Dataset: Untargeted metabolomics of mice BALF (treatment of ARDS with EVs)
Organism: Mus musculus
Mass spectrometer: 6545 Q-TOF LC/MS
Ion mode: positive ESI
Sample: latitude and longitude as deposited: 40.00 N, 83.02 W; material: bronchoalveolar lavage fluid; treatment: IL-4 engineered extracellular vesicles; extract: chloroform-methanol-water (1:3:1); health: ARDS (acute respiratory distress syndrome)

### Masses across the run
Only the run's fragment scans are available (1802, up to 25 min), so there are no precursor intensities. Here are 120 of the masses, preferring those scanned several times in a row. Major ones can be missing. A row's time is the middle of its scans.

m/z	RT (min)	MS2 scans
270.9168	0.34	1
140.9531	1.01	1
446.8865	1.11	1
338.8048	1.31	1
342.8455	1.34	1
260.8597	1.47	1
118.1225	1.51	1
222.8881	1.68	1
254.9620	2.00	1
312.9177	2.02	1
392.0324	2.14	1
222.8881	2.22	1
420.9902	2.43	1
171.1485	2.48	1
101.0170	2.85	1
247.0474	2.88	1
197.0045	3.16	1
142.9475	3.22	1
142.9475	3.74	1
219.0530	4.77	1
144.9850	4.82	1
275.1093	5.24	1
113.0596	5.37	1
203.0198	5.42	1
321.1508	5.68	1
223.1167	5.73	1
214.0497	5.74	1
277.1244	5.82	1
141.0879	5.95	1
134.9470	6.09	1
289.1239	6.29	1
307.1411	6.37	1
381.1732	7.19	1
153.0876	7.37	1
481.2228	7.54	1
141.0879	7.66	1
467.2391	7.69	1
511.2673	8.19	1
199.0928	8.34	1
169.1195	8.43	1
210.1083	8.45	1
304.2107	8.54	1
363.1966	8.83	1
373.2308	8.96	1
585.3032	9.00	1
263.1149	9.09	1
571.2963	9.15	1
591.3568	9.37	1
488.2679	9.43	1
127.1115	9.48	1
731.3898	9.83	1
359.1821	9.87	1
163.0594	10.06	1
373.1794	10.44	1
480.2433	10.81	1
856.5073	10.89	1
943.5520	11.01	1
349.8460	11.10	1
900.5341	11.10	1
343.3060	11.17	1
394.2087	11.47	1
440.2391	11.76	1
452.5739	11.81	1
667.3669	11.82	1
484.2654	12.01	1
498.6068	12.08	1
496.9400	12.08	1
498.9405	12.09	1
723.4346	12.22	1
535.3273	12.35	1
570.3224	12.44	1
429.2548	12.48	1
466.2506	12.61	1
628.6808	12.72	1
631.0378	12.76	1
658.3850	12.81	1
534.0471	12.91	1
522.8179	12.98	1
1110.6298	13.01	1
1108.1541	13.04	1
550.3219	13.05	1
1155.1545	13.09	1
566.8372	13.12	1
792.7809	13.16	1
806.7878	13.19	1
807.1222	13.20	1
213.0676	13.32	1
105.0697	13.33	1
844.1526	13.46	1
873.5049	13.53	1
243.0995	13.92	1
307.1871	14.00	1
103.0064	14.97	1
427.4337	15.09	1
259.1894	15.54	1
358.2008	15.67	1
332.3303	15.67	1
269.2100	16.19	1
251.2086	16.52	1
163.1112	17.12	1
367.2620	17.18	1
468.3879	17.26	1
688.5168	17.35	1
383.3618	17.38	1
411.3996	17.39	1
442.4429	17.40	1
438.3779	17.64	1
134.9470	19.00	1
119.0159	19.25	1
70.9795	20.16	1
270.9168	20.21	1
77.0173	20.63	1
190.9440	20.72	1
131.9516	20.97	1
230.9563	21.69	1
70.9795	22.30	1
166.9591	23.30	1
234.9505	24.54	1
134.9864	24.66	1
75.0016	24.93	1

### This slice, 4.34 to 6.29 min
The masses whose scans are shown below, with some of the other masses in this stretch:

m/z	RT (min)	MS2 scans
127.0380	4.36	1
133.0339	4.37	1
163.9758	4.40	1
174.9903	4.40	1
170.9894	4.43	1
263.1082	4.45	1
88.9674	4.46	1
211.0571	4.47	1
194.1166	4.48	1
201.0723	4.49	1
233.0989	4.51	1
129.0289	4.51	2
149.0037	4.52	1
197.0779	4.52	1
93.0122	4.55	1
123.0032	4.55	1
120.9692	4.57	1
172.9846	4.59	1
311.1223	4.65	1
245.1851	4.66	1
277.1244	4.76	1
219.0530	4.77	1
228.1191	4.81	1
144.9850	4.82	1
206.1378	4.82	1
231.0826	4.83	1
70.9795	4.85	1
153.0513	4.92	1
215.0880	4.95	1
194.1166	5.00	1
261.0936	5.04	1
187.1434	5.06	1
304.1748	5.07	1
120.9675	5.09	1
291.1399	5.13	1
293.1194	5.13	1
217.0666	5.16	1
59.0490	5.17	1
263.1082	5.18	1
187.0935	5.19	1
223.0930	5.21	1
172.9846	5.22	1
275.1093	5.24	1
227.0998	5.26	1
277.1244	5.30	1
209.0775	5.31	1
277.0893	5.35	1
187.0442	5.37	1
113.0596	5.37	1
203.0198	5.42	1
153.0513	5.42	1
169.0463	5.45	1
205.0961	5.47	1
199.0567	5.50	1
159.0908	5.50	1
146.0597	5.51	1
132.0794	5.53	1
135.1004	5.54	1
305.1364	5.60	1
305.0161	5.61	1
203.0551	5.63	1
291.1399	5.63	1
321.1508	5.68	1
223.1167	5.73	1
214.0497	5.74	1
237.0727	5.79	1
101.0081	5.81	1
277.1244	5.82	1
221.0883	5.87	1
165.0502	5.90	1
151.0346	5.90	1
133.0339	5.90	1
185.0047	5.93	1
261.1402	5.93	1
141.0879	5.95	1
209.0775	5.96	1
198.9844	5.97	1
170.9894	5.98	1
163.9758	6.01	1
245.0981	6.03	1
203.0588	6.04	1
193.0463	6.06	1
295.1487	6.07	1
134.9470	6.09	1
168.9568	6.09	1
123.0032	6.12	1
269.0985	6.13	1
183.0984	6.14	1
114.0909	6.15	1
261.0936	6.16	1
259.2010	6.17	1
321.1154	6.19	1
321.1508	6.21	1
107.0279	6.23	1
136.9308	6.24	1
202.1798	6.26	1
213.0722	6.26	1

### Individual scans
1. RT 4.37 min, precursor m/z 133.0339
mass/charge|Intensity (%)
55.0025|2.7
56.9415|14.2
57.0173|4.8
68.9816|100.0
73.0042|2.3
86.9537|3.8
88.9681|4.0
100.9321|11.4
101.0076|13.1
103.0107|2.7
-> Reads as magnesium adduct ion (MgC3H9O4+). Estimated probability 0.74.

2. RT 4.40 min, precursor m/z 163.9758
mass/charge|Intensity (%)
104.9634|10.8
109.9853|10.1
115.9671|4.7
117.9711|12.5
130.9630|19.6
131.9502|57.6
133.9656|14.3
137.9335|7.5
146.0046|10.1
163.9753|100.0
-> Reads as inorganic or metal-containing ion. Estimated probability 0.65.

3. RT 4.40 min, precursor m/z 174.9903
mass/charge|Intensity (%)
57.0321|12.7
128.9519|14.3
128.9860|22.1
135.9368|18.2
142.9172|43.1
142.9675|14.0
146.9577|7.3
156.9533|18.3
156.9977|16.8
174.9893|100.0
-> Reads as inorganic or metal-containing ion. Estimated probability 0.65.

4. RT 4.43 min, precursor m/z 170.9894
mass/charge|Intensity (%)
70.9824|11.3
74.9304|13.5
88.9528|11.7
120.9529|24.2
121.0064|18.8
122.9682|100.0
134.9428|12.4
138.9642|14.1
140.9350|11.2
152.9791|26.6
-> Reads as inorganic or metal-containing ion. Estimated probability 0.80.

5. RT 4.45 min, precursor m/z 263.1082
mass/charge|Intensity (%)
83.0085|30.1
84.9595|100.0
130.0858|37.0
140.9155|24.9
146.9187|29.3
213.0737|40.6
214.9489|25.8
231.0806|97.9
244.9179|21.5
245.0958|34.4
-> No annotation.

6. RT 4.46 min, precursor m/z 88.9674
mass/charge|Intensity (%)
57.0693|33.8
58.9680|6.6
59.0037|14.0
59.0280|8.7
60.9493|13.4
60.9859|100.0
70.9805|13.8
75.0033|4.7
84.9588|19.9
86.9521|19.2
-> Reads as inorganic or metal-containing ion. Estimated probability 0.80.

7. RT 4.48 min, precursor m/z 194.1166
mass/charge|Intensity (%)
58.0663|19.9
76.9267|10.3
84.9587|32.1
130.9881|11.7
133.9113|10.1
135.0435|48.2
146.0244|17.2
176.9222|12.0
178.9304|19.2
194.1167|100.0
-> Losses from the precursor: C3H9N to 135.0435. Ion C11H16NO2+, likely [M+H]+ of C11H15NO2; structure open.

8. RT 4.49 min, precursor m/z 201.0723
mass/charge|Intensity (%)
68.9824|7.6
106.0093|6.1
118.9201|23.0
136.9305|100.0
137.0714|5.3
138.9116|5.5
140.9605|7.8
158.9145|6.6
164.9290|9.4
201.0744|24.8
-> Reads as inorganic or metal-containing ion. Estimated probability 0.80.

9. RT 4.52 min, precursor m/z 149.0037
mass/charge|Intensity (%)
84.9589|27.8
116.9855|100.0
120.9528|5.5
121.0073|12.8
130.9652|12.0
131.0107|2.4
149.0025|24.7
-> Reads as inorganic or metal-containing ion. Estimated probability 0.80.

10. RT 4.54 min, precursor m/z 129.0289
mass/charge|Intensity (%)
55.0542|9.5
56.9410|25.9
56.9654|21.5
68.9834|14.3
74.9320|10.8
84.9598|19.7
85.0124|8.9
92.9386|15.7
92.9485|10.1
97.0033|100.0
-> Losses from the precursor: CH4O to 97.0033.

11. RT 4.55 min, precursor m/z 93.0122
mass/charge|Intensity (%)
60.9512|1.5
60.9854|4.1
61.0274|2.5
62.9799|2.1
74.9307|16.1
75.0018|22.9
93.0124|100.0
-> Losses from the precursor: H2O to 75.0018, CH4O to 60.9854.

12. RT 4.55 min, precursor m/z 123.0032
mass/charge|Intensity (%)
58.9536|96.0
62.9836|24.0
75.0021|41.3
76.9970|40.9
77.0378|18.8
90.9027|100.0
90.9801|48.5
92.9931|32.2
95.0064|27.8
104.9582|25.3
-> Losses from the precursor: CH2O to 92.9931, CH2O2 to 76.9970.

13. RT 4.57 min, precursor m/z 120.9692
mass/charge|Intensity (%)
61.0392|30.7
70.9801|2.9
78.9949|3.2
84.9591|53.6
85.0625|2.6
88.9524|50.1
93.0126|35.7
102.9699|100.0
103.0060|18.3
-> Reads as inorganic or metal-containing ion. Estimated probability 0.80.

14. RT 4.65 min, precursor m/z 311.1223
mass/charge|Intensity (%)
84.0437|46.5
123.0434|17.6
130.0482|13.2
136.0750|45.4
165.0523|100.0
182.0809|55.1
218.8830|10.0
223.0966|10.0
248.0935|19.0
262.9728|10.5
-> Losses from the precursor: C5H7NO3 to 182.0809. Composition C14H19N2O6+; not identified further. This scan alone may not settle the call. Estimated probability 0.97.

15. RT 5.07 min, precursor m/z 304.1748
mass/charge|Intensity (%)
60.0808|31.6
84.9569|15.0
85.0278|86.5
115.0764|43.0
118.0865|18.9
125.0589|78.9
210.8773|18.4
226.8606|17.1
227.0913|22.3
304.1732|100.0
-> Level 3: CAR 7:1;O2 | C14H25NO6 | [M+H]+.

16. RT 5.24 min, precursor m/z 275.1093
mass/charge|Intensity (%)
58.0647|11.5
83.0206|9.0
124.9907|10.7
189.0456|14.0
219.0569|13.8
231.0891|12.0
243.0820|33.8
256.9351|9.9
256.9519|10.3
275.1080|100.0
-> Losses from the precursor: CH4O to 243.0820.

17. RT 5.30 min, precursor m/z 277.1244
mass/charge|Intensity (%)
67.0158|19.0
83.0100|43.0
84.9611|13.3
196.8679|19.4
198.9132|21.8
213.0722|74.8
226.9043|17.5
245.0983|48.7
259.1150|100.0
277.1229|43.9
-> Losses from the precursor: CH4O to 245.0983. Ranked ion formulas (unconfirmed): C16H21O2S+ 0.08.

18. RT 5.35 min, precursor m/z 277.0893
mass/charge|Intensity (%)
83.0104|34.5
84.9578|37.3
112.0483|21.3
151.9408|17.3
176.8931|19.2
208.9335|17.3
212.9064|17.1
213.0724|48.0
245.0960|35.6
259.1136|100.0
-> Losses from the precursor: CH2O2 + H2O to 213.0724.

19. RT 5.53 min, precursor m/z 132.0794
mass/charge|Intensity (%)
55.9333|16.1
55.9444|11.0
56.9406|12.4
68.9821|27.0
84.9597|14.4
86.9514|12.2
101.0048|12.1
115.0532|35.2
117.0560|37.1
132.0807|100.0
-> Losses from the precursor: NH3 to 115.0532. Composition C9H10N+; not identified further.

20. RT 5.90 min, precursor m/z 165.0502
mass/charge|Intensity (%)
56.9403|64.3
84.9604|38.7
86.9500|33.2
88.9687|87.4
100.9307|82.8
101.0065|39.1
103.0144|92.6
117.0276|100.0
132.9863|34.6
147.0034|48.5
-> Unassigned.

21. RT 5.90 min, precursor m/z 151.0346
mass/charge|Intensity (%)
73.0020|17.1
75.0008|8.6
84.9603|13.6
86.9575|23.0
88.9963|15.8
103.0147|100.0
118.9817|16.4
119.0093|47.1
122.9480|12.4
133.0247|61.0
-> Losses from the precursor: H2O to 133.0247, CH4O to 119.0093.

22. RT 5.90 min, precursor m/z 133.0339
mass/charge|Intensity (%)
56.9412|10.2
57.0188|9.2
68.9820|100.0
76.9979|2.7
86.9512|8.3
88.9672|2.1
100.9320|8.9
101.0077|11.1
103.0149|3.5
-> Reads as magnesium adduct ion (MgC3H9O4+). Estimated probability 0.74.

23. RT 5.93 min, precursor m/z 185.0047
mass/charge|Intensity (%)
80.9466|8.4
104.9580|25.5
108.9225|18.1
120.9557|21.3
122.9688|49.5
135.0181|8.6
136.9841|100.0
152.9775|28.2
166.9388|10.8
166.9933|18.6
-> Reads as inorganic or metal-containing ion. Estimated probability 0.80.

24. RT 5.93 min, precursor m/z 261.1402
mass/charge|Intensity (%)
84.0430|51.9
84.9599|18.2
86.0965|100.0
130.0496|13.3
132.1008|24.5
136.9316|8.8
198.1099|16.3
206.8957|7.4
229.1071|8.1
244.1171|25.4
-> Unassigned.

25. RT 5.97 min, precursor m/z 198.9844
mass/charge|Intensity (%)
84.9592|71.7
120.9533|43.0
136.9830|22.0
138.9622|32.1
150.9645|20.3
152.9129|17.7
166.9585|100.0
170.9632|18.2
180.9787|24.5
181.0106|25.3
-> Reads as inorganic or metal-containing ion. Estimated probability 0.65.

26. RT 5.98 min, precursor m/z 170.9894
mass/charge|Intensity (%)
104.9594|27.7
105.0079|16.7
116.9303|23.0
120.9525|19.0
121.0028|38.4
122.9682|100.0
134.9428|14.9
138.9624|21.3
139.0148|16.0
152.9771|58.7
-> Reads as inorganic or metal-containing ion. Estimated probability 0.80.

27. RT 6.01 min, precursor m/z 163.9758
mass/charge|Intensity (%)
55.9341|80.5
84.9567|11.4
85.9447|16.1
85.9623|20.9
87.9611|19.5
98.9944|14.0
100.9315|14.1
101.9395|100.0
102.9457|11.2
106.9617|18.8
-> Reads as inorganic or metal-containing ion. Estimated probability 0.80.

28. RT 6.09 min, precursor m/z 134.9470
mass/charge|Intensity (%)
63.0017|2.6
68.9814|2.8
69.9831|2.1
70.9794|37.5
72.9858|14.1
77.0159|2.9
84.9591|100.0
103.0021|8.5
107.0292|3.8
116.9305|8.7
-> Reads as inorganic or metal-containing ion. Estimated probability 0.80.

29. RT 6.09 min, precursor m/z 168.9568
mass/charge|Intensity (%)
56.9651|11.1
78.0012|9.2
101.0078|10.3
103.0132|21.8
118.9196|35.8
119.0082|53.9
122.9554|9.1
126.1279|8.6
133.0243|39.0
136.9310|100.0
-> Reads as inorganic or metal-containing ion. Estimated probability 0.80.

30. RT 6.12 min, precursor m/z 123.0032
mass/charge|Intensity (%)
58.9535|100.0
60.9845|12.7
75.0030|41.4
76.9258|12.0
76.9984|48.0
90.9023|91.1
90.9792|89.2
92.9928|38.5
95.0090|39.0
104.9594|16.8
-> Reads as inorganic or metal-containing ion. This scan alone may not settle the call. Estimated probability 0.76.

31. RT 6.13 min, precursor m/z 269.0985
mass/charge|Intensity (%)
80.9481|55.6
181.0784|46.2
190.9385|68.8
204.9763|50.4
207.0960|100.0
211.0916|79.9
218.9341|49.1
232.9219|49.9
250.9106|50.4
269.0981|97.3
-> Ion formula probably C11H18NaO6+. This scan alone may not settle the call. Some main peaks are unassigned, so the spectrum may be mixed.

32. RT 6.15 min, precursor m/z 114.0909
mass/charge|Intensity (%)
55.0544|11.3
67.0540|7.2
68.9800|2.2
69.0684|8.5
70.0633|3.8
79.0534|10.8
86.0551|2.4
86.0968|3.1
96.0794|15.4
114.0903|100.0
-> Composition C6H12NO+; not identified further. Estimated probability 1.00.

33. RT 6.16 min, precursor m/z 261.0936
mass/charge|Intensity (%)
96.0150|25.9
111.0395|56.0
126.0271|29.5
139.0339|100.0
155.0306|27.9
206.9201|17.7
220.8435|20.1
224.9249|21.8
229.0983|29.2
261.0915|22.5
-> No annotation.

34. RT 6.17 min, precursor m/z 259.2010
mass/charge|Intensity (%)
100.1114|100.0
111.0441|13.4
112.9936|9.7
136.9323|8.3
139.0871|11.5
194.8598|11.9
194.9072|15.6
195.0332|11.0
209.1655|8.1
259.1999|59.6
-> Ion formula probably C13H27N2O3+. Estimated probability 0.59.
Possible structures for C13H26N2O3 [M+H]+ (probability):
CNC(CC(C)C)C(=O)NC(CC(C)C)C(=O)O (6%)
methyl 6-(6-aminohexylamino)-6-oxohexanoate, COC(=O)CCCCC(=O)NCCCCCCN (4%)
other (90%)

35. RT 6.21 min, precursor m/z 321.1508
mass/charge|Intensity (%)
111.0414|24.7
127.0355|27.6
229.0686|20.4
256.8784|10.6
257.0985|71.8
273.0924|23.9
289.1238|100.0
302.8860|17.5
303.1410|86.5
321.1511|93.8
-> Losses from the precursor: H2O to 303.1410, CH4O to 289.1238.

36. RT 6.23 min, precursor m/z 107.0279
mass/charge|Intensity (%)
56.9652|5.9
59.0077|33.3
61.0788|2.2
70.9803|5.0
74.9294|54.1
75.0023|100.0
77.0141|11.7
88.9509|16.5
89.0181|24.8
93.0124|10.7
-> Losses from the precursor: H2O to 89.0181, CH4O to 75.0023.

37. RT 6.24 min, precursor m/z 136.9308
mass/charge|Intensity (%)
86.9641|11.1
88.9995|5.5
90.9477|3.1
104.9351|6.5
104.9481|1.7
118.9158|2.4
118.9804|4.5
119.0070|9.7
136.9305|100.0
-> Reads as inorganic or metal-containing ion. This scan alone may not settle the call. Estimated probability 0.76.

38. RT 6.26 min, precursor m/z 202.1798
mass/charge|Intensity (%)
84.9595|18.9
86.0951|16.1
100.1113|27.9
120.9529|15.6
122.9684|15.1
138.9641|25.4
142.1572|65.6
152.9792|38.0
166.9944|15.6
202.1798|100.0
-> Composition C11H24NO2+; not identified further. This scan alone may not settle the call. Some main peaks are unassigned, so the spectrum may be mixed.

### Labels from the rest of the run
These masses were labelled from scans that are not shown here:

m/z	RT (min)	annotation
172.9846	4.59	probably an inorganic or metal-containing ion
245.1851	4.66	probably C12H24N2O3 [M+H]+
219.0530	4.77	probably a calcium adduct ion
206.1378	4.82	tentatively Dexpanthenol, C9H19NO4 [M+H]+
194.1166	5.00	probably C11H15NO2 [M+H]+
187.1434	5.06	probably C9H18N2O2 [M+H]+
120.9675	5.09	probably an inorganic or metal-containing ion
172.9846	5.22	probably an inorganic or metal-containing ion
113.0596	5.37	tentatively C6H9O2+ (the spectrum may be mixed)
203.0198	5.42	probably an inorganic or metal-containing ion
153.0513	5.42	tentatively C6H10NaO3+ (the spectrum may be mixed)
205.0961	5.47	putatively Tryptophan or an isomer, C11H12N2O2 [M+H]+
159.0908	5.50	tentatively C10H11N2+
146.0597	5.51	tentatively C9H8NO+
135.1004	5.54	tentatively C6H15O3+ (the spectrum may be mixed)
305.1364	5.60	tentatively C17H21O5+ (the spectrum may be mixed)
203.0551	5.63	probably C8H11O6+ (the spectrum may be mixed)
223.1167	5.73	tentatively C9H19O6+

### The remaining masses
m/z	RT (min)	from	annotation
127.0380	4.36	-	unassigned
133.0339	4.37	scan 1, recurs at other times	probably a magnesium adduct ion (perhaps background, or a peak's tail)
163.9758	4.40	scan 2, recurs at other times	probably an inorganic or metal-containing ion (perhaps background, or a peak's tail)
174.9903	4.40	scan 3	probably an inorganic or metal-containing ion
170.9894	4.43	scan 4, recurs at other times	probably an inorganic or metal-containing ion (perhaps background, or a peak's tail)
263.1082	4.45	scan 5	unassigned
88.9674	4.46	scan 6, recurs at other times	probably an inorganic or metal-containing ion (perhaps background, or a peak's tail)
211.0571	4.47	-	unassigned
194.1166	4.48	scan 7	probably C11H15NO2 [M+H]+
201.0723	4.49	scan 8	probably an inorganic or metal-containing ion
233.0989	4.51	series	likely an ethoxylated polymer, in a series 44.026 Da apart in neutral mass
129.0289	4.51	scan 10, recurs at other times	unassigned (perhaps background, or a peak's tail)
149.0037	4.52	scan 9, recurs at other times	probably an inorganic or metal-containing ion (perhaps background, or a peak's tail)
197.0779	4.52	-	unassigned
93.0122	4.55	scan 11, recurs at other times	unassigned (perhaps background, or a peak's tail)
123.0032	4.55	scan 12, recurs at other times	unassigned (perhaps background, or a peak's tail)
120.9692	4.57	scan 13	probably an inorganic or metal-containing ion
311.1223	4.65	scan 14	probably C14H19N2O6+
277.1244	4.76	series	likely an ethoxylated polymer, in a series 44.026 Da apart in neutral mass
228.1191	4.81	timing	probably [M+Na]+ of the molecule that gives 206.1378 (tentatively Dexpanthenol)
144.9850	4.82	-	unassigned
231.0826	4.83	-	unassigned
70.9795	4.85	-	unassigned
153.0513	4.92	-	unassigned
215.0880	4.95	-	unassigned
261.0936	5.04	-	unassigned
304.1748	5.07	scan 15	CAR 7:1;O2, C14H25NO6 [M+H]+
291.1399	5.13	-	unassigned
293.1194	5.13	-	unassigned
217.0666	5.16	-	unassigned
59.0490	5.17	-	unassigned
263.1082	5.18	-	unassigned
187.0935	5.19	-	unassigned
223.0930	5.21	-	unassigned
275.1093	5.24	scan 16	unassigned
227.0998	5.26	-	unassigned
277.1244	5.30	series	likely an ethoxylated polymer, in a series 44.026 Da apart in neutral mass
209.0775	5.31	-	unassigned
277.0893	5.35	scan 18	unassigned
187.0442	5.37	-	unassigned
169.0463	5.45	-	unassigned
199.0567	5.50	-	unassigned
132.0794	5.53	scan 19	probably C9H10N+
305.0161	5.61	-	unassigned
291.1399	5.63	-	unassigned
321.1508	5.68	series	likely an ethoxylated polymer, in a series 44.026 Da apart in neutral mass
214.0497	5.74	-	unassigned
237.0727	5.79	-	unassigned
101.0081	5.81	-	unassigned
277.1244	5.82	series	likely an ethoxylated polymer, in a series 44.026 Da apart in neutral mass
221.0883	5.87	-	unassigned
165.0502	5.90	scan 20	unassigned
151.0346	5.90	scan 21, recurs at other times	unassigned (perhaps background, or a peak's tail)
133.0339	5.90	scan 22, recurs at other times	probably a magnesium adduct ion (perhaps background, or a peak's tail)
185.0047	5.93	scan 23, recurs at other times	probably an inorganic or metal-containing ion (perhaps background, or a peak's tail)
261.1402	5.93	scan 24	unassigned
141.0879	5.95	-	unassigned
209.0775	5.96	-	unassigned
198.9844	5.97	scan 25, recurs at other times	probably an inorganic or metal-containing ion (perhaps background, or a peak's tail)
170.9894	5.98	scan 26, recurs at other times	probably an inorganic or metal-containing ion (perhaps background, or a peak's tail)
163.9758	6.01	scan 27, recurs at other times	probably an inorganic or metal-containing ion (perhaps background, or a peak's tail)
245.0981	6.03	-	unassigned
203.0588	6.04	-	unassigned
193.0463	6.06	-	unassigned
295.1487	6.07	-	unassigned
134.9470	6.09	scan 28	probably an inorganic or metal-containing ion
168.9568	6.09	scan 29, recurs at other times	probably an inorganic or metal-containing ion (perhaps background, or a peak's tail)
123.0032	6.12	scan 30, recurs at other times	probably an inorganic or metal-containing ion (perhaps background, or a peak's tail)
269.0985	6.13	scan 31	tentatively C11H18NaO6+ (the spectrum may be mixed)
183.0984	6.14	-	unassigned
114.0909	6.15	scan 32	C6H12NO+
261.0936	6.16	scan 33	unassigned
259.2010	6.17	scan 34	tentatively C13H27N2O3+
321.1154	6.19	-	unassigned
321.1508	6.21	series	likely an ethoxylated polymer, in a series 44.026 Da apart in neutral mass
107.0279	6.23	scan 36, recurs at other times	unassigned (perhaps background, or a peak's tail)
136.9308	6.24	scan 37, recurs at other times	probably an inorganic or metal-containing ion (perhaps background, or a peak's tail)
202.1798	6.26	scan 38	probably C11H24NO2+ (the spectrum may be mixed)
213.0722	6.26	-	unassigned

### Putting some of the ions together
- At 4.82 min, 2 masses probably come from one molecule, tentatively Dexpanthenol (C9H19NO4): 206.1378 [M+H]+ and 228.1191 [M+Na]+.